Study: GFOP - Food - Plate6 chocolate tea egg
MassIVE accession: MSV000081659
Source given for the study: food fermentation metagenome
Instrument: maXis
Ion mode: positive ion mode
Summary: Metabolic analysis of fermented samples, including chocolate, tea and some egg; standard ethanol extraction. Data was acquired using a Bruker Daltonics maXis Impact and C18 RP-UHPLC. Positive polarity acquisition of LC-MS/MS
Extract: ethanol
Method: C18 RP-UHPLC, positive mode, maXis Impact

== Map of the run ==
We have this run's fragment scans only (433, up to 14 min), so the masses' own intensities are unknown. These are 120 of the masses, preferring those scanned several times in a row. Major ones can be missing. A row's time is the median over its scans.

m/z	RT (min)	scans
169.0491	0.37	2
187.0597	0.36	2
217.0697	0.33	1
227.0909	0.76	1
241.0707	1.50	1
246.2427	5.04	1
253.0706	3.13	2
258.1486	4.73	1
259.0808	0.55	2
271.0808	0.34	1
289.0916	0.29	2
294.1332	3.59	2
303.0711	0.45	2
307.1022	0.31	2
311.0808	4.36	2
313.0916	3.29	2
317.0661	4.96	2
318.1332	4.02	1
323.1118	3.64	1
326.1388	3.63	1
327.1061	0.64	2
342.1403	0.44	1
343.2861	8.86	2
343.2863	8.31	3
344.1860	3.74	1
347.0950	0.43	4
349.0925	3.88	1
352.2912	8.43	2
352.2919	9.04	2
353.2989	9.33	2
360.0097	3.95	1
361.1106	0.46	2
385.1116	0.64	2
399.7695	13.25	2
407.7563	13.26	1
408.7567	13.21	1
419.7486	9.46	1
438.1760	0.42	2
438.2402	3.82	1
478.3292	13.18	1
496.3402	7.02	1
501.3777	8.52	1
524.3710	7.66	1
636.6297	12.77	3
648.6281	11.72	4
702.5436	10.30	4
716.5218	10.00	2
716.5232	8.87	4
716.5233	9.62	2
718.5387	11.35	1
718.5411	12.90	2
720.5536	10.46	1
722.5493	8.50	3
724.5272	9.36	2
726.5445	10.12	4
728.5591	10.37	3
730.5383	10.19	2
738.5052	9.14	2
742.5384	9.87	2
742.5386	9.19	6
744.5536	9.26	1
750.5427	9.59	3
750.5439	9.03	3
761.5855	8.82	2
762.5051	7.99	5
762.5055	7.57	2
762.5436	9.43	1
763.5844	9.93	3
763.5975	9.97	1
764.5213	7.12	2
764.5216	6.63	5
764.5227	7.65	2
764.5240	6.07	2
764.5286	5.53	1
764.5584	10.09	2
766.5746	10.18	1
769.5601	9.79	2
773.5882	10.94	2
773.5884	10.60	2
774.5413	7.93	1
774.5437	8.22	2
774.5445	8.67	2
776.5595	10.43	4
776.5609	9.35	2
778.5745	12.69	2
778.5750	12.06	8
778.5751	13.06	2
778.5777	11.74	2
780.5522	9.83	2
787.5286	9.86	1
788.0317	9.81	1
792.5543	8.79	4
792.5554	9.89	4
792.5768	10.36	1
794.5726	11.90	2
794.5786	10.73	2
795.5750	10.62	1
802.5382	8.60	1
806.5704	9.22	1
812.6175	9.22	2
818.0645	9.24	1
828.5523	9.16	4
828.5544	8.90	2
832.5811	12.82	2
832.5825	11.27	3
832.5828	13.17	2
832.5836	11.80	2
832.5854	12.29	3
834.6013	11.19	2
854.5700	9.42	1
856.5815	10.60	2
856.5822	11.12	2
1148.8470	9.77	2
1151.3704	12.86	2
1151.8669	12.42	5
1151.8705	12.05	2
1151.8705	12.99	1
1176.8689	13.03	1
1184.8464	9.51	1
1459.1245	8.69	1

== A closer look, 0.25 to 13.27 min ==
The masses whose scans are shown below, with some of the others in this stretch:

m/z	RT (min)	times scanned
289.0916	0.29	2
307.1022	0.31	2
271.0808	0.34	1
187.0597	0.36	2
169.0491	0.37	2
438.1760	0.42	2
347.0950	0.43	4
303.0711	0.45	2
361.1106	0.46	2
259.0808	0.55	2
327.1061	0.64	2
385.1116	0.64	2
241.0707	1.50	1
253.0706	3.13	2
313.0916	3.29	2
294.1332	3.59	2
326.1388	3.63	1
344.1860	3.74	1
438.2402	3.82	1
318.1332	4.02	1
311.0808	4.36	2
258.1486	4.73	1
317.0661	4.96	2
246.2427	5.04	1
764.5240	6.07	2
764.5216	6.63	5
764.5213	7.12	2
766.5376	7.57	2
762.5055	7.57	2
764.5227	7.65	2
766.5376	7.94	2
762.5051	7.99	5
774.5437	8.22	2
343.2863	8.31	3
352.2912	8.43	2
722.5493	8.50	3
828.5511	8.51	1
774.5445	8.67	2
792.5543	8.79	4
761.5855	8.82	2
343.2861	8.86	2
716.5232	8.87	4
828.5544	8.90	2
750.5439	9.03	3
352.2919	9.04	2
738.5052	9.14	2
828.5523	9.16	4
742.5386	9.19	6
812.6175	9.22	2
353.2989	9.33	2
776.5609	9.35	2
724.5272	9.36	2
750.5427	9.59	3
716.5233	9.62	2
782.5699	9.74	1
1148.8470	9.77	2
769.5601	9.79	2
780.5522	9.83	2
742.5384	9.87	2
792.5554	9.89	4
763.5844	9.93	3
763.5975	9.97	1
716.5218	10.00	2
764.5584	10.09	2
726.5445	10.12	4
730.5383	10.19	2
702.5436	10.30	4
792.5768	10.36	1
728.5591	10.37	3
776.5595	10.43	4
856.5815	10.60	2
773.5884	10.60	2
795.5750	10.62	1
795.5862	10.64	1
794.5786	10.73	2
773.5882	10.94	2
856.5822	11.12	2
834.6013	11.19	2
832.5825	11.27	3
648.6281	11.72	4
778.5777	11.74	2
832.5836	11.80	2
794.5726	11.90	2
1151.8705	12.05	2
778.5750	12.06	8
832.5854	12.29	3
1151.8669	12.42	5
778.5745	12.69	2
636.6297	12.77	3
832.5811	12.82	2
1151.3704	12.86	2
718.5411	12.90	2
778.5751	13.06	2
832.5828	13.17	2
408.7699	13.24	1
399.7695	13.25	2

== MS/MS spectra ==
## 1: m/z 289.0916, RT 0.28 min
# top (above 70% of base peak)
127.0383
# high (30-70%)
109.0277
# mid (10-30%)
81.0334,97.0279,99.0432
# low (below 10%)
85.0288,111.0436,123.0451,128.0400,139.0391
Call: Assigned ions: 127.0383 C6H7O3+, 109.0277 C6H5O2+, 99.0432 C5H7O2+, 97.0279 C5H5O2+. Ion formula C12H17O8+; adduct and structure open. Estimated probability 1.00.

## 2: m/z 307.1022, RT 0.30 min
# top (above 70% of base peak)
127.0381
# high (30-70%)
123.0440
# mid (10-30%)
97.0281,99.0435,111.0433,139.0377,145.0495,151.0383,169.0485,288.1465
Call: Fragments: 127.0381 C6H7O3+, 123.0440 C7H7O2+. Tentative composition C12H19O9+. Estimated probability 0.54.

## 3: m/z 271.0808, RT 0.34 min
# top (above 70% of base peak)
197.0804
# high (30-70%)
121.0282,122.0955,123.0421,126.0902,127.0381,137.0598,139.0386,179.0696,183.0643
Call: Neutral losses: C2H2O3 to 197.0804, C5H8O4 to 139.0386. Tentative composition C12H15O7+. Estimated probability 0.76.
Chance of each structure: 0.19 COC(=O)C=Cc1oc(=O)c(CO)c(OC)c1CO as [M+H]+ | 0.04 CC(=O)OC1C2OC(=O)C3=COC(O)C(C32)C1(C)O as [M+H]+ | 0.04 2-(2,3-dihydroxyphenoxy)-6-(hydroxymethyl)oxane-3,4,5-triol, OCC1OC(Oc2cccc(O)c2O)C(O)C(O)C1O as [M+H-H2O]+ | 0.73 none of these

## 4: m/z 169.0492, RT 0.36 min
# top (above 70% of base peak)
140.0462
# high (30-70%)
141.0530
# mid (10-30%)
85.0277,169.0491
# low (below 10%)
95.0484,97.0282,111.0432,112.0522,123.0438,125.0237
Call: Assigned product ions: 125.0237 C6H5O3+, 111.0432 C6H7O2+, 97.0282 C5H5O2+, 95.0484 C6H7O+, 85.0277 C4H5O2+. Ion formula C8H9O4+; adduct and structure open. Possibly formed in the source. Estimated probability 0.96.

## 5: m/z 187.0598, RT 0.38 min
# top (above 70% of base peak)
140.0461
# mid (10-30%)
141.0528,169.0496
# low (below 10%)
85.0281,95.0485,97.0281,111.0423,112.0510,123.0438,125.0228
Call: Fragment formulas: 169.0496 C8H9O4+, 125.0228 C6H5O3+, 123.0438 C7H7O2+, 95.0485 C6H7O+, 85.0281 C4H5O2+. Ion C8H11O5+, likely [M+H]+ of C8H10O5; structure open. Estimated probability 0.98.
Chance of each structure for C8H10O5 [M+H]+: 0.14 Cc1cc(=O)c(O)c(C(O)CO)o1 (in silico) | 0.05 Cc1oc(C(O)CO)cc(=O)c1O (in silico) | 0.81 none of these

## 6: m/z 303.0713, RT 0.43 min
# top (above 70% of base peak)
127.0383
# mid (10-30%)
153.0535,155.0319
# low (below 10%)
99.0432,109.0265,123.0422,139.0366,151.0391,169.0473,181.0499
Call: Assigned ions: 153.0535 C8H9O3+, 127.0383 C6H7O3+. Ion C12H15O9+, likely [M+H]+ of C12H14O9; structure open. Estimated probability 0.93.
Chance of each structure for C12H14O9 [M+H]+: 0.15 O=C(O)C1OC(Oc2cc(O)cc(O)c2)C(O)C(O)C1O | 0.85 none of these

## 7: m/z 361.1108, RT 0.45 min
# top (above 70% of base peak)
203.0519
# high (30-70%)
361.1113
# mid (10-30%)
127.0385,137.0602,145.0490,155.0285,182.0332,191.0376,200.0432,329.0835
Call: Neutral losses: CH4O to 329.0835. Tentative composition C13H22NaO10+. Estimated probability 0.56.

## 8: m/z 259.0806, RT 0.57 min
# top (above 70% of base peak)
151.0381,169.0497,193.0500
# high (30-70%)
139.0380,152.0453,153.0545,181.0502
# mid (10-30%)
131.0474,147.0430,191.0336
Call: Assigned ions: 193.0500 C10H9O4+, 169.0497 C8H9O4+. Ion C11H15O7+, likely [M+H]+ of C11H14O7; structure open. Estimated probability 0.92.

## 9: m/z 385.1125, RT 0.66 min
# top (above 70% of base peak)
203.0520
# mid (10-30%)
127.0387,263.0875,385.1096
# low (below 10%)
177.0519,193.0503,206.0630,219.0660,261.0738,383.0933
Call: Tentative composition C15H22NaO10+. This scan alone may not settle the call. Estimated probability 0.74.

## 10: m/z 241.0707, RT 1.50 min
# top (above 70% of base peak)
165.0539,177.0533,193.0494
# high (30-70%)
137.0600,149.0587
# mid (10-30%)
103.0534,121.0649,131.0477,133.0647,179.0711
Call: Assigned ions: 193.0494 C10H9O4+, 177.0533 C10H9O3+, 165.0539 C9H9O3+, 149.0587 C9H9O2+, 137.0600 C8H9O2+, 121.0649 C8H9O+. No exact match. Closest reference: Asperochrin F, CC1OC(=O)c2c(ccc(O)c2O)C1O ([M+H]+ 211.0601), shifted by +30.0106 (+CH2O). (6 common, 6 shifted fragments) Formula C11H12O6, [M+H]+. Treat the relationship as a lead only.

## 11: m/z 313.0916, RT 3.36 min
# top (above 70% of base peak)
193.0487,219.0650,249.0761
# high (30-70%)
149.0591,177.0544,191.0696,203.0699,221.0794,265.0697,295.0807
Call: Assigned product ions: 249.0761 C13H13O5+, 219.0650 C12H11O4+. Ion C14H17O8+, likely [M+H]+ of C14H16O8; structure open. Estimated probability 0.99.

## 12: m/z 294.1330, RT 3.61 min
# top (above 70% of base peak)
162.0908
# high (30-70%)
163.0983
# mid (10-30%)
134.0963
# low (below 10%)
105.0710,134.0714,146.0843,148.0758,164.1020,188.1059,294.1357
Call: Assigned product ions: 188.1059 C12H14NO+, 162.0908 C10H12NO+, 148.0758 C9H10NO+, 134.0963 C9H12N+. Precursor ion composition C15H20NO5+; no structure assigned.

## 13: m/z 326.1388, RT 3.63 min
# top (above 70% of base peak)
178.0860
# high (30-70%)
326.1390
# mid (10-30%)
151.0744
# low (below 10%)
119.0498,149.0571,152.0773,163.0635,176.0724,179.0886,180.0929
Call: Assigned product ions: 178.0860 C10H12NO2+, 151.0744 C9H11O2+. Ion C19H20NO4+, likely [M+H]+ of C19H19NO4; structure open. Estimated probability 0.95.
Chance of each structure for C19H19NO4 [M+H]+: 0.24 Cheilanthifoline, COc1cc2c(cc1O)C1Cc3ccc4c(c3CN1CC2)OCO4 | 0.21 HY-N5109, COc1cc2c(cc1O)CCN1Cc3c(ccc4c3OCO4)CC21 | 0.04 COc1cc2c(cc1O)C1Cc3c(cc4cc3OCO4)CN1CC2 | 0.04 COc1cc2c(cc1O)C1Cc3cc4c(cc3CN1CC2)OCO4 | 0.47 none of these

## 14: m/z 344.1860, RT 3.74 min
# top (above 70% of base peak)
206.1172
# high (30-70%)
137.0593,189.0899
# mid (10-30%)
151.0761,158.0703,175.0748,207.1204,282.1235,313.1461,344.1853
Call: Assigned ions: 206.1172 C12H16NO2+, 189.0899 C12H13O2+, 137.0593 C8H9O2+. Ion formula C20H26NO4+; adduct and structure open. Estimated probability 1.00.

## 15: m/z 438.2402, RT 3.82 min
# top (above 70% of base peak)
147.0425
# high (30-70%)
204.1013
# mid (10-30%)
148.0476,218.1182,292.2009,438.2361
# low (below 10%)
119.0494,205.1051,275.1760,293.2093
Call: Neutral losses: C9H6O2 (a coumaroyl unit) to 292.2009. Level 3: C25H31N3O4 | [M+H]+ | Dicoumaroyl Spermidine or isomer | O=C(C=Cc1ccc(O)cc1)NCCCCNCCCNC(=O)C=Cc1ccc(O)cc1

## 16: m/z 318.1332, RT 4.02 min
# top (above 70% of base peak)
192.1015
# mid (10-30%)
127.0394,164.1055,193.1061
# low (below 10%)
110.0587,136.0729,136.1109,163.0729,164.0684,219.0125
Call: Peaks explained: 192.1015 C11H14NO2+, 127.0394 C6H7O3+. Ion C17H20NO5+, likely [M+H]+ of C17H19NO5; structure open. Estimated probability 0.98.

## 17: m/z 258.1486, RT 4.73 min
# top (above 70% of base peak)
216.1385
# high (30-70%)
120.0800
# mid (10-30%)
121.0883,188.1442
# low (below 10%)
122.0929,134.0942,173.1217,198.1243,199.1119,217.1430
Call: Peaks explained: 216.1385 C14H18NO+, 120.0800 C8H10N+. Ion formula C16H20NO2+; adduct and structure open. Estimated probability 0.98.

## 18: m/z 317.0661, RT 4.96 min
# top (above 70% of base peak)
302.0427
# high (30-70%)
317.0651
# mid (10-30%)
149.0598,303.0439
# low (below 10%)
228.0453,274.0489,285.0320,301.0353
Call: Ion formula C16H13O7+; adduct and structure open. Estimated probability 1.00.

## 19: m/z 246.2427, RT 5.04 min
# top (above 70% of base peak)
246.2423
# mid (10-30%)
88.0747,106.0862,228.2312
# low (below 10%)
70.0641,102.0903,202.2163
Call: Fragment formulas: 228.2312 C14H30NO+, 202.2163 C12H28NO+. Ion formula C14H32NO2+; adduct and structure open. Estimated probability 1.00.

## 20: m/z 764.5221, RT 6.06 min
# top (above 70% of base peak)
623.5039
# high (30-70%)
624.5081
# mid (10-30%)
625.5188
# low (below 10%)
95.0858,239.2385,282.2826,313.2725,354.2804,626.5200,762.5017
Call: Assigned product ions: 625.5188 C41H69O4+, 623.5039 C41H67O4+, 313.2725 C19H37O3+, 95.0858 C7H11+. Fragments are those of a phosphatidylethanolamine. Mass fits PE 38:6, C43H74NO8P, as [M+H]+. Only the total of carbons and double bonds is known.

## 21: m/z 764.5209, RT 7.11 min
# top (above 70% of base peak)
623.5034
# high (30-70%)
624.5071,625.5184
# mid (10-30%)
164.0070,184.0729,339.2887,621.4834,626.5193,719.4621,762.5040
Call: Neutral losses: C2H7N to 719.4621. Assigned product ions: 625.5184 C41H69O4+, 623.5034 C41H67O4+, 339.2887 C21H39O3+. Tentative composition C43H75NO8P+. Estimated probability 0.84.

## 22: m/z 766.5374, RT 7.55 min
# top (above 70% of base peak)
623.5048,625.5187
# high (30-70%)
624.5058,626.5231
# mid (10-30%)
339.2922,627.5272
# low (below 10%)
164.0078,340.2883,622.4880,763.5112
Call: PE 38:5, C43H76NO8P, [M+H]+; phosphatidylethanolamine by its class-specific fragments.

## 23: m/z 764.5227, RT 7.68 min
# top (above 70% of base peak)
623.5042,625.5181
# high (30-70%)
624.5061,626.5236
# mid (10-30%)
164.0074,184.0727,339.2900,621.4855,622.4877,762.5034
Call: Neutral losses: C2H8NO4P to 623.5042. Tentative composition C43H75NO8P+. The call may need more than this one scan. Estimated probability 0.61.

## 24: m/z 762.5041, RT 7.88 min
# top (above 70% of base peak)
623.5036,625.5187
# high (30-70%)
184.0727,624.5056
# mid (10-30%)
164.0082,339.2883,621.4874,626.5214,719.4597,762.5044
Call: Ion formula C41H74NNaO8P+; adduct and structure open. Another ion of the same compound would help confirm this. Estimated probability 0.91.

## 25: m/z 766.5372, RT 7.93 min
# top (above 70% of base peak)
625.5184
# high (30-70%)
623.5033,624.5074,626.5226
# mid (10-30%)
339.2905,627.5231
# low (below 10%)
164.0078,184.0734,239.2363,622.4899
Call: Assigned ions: 625.5184 C41H69O4+, 623.5033 C41H67O4+, 239.2363 C16H31O+. Ion formula C43H77NO8P+; adduct and structure open. Estimated probability 0.99.

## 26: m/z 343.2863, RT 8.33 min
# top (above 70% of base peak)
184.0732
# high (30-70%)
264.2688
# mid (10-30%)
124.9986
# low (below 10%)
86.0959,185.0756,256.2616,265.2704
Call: Small ions: 86.0959 C5H12N+. Formula candidates: C21H35N4+ 0.12.

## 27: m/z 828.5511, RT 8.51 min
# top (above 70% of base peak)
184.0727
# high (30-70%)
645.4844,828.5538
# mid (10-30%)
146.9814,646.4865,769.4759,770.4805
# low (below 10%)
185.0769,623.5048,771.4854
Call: Neutral losses: C3H9N to 769.4759. Fragment formulas: 769.4759 C43H71NaO8P+, 146.9814 C2H5NaO4P+. Tentative composition C46H80NNaO8P+. Estimated probability 0.89.

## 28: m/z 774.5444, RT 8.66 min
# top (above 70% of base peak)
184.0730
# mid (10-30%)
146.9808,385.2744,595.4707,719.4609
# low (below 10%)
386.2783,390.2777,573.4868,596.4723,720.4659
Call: Tentative composition C45H77NO7P+. Another ion of the same compound would help confirm this. Estimated probability 0.74.

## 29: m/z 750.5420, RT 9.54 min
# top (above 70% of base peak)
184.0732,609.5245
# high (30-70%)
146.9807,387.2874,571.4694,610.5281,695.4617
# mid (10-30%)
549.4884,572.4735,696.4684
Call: Ion formula C43H77NO7P+; adduct and structure open. This scan alone may not settle the call. Estimated probability 0.93.

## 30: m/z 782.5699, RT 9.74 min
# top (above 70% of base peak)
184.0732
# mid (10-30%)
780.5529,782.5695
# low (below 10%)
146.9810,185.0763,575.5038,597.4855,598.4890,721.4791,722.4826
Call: Tentative composition C44H81NO8P+. Estimated probability 0.70. Class: Glycerophospholipids.

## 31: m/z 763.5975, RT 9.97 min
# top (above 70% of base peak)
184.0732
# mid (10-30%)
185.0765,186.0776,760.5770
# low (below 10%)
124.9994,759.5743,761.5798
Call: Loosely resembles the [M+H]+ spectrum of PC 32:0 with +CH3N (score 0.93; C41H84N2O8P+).

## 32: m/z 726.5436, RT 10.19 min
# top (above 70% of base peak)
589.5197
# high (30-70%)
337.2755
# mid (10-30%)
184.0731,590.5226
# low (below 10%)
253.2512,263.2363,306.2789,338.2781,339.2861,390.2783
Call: Ion C41H77NO7P+, likely [M+H]+ of C41H76NO7P; structure open. Estimated probability 0.92. Class: Glycerophospholipids.

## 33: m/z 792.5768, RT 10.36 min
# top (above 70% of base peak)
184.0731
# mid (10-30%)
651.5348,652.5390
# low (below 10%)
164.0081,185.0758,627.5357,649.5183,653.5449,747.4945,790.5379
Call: Tentative composition C42H83NO10P+. Estimated probability 0.54.

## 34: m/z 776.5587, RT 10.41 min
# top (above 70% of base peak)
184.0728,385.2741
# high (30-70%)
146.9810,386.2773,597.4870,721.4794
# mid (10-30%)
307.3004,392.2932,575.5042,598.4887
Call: Fragment formulas: 597.4870 C39H65O4+, 385.2741 C25H37O3+. Tentative composition C45H79NO7P+. Estimated probability 0.53.

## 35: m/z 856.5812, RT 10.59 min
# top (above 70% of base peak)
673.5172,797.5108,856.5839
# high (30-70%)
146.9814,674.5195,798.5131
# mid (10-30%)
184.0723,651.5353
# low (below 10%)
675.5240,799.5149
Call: Fragment formulas: 797.5108 C45H75NaO8P+, 146.9814 C2H5NaO4P+. A weak lead: PC 40:6, C48H84NO8P, [M+Na]+. Estimated probability 0.56.

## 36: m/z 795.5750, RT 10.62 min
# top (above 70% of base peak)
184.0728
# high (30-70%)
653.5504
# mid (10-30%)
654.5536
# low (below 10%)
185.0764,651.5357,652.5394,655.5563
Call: Tentative composition C45H81NO8P+. The selected precursor is its M+1 isotope peak. Estimated probability 0.87.

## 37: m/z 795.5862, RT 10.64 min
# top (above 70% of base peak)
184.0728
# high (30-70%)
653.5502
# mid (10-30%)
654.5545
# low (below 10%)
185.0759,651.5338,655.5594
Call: Probably PC 33:1;O2, C41H80NO10P, as [M+NH4]+. Estimated probability 0.71.

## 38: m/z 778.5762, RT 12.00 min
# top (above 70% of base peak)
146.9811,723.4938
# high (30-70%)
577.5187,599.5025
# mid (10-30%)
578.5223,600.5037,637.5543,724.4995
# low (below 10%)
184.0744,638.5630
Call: Neutral losses: C2H8NO4P to 637.5543. Tentative composition C45H81NO7P+. The call may need more than this one scan.

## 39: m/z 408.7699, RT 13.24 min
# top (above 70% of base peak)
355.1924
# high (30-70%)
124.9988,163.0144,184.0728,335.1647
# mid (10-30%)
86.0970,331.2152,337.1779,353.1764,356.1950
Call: Small ions: 86.0970 C5H12N+.

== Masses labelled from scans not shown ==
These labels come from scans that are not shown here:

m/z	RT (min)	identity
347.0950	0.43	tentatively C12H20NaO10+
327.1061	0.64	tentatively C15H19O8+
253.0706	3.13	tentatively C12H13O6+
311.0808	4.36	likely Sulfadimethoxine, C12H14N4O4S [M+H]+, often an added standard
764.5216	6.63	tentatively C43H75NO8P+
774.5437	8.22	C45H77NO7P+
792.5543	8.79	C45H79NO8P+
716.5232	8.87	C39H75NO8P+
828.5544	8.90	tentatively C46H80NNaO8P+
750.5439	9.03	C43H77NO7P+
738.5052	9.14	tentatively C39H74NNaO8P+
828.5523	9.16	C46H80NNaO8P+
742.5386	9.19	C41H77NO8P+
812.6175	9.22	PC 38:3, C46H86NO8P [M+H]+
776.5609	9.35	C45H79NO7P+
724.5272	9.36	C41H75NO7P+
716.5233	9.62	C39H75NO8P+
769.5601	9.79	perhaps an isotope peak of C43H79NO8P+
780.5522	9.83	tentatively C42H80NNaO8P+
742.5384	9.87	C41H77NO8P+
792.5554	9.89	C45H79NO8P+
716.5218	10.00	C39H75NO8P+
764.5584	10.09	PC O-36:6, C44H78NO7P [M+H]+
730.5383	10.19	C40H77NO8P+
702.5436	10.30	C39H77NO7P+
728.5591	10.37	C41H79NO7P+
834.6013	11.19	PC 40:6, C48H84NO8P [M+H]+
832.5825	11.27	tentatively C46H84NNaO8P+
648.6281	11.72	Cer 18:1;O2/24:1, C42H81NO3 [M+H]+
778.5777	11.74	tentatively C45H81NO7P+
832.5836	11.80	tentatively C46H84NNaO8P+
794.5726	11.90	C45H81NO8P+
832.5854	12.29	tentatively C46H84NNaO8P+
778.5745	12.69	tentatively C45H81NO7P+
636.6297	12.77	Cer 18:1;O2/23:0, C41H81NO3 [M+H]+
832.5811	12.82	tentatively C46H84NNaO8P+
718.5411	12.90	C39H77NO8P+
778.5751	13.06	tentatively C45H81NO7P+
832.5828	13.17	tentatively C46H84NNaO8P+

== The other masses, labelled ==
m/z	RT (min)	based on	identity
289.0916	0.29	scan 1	C12H17O8+
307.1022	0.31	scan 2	tentatively C12H19O9+
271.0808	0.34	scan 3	tentatively C12H15O7+
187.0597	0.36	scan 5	probably C8H10O5 [M+H]+
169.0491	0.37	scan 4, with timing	probably [M+H-H2O]+ of the molecule that gives 187.0597 (C8H10O5)
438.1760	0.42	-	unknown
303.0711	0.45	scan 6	probably C12H14O9 [M+H]+
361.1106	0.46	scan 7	tentatively C13H22NaO10+
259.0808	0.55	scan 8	probably C11H14O7 [M+H]+
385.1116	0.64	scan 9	tentatively C15H22NaO10+
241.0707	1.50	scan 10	probably C11H12O6 [M+H]+
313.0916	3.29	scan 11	probably C14H16O8 [M+H]+
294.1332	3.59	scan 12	C15H20NO5+
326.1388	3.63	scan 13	probably C19H19NO4 [M+H]+
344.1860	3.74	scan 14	C20H26NO4+
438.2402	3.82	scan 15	tentatively Dicoumaroyl Spermidine or an isomer, C25H31N3O4 [M+H]+
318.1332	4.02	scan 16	probably C17H19NO5 [M+H]+
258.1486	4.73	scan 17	C16H20NO2+
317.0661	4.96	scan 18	C16H13O7+
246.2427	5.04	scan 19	C14H32NO2+
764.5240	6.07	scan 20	PE 38:6, C43H74NO8P [M+H]+
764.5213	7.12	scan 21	tentatively C43H75NO8P+
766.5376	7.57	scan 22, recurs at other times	PE 38:5, C43H76NO8P [M+H]+ (perhaps background, or a peak's tail)
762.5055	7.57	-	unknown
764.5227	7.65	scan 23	tentatively C43H75NO8P+
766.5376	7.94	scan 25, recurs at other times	C43H77NO8P+ (perhaps background, or a peak's tail)
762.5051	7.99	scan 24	probably C41H74NNaO8P+
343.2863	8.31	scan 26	unknown
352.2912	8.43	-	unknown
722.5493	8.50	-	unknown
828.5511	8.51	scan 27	tentatively C46H80NNaO8P+
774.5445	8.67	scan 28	tentatively C45H77NO7P+
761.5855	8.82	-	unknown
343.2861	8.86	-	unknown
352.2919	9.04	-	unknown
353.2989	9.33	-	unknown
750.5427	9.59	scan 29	probably C43H77NO7P+
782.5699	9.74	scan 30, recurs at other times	tentatively C44H81NO8P+ (perhaps background, or a peak's tail)
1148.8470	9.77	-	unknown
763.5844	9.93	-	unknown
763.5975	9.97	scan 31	unknown
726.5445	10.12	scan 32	probably C41H76NO7P [M+H]+
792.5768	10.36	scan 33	tentatively C42H83NO10P+
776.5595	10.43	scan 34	tentatively C45H79NO7P+
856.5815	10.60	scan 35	tentatively PC 40:6, C48H84NO8P [M+Na]+
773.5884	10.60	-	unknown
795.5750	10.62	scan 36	perhaps an isotope peak of C45H81NO8P+
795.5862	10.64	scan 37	likely PC 33:1;O2, C41H80NO10P [M+NH4]+
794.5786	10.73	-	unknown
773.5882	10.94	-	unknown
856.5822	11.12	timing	probably [M+Na]+ of the molecule that gives 834.6013 (PC 40:6)
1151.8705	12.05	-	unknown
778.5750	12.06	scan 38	tentatively C45H81NO7P+
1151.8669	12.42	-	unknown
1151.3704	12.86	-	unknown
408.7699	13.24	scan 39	unknown
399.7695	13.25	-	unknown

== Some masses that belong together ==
- At 0.36 min, 2 masses probably come from one molecule, C8H10O5: 187.0597 [M+H]+ and 169.0491 [M+H-H2O]+.
- At 11.19 min, 2 masses probably come from one molecule, PC 40:6 (C48H84NO8P): 834.6013 [M+H]+ and 856.5822 [M+Na]+.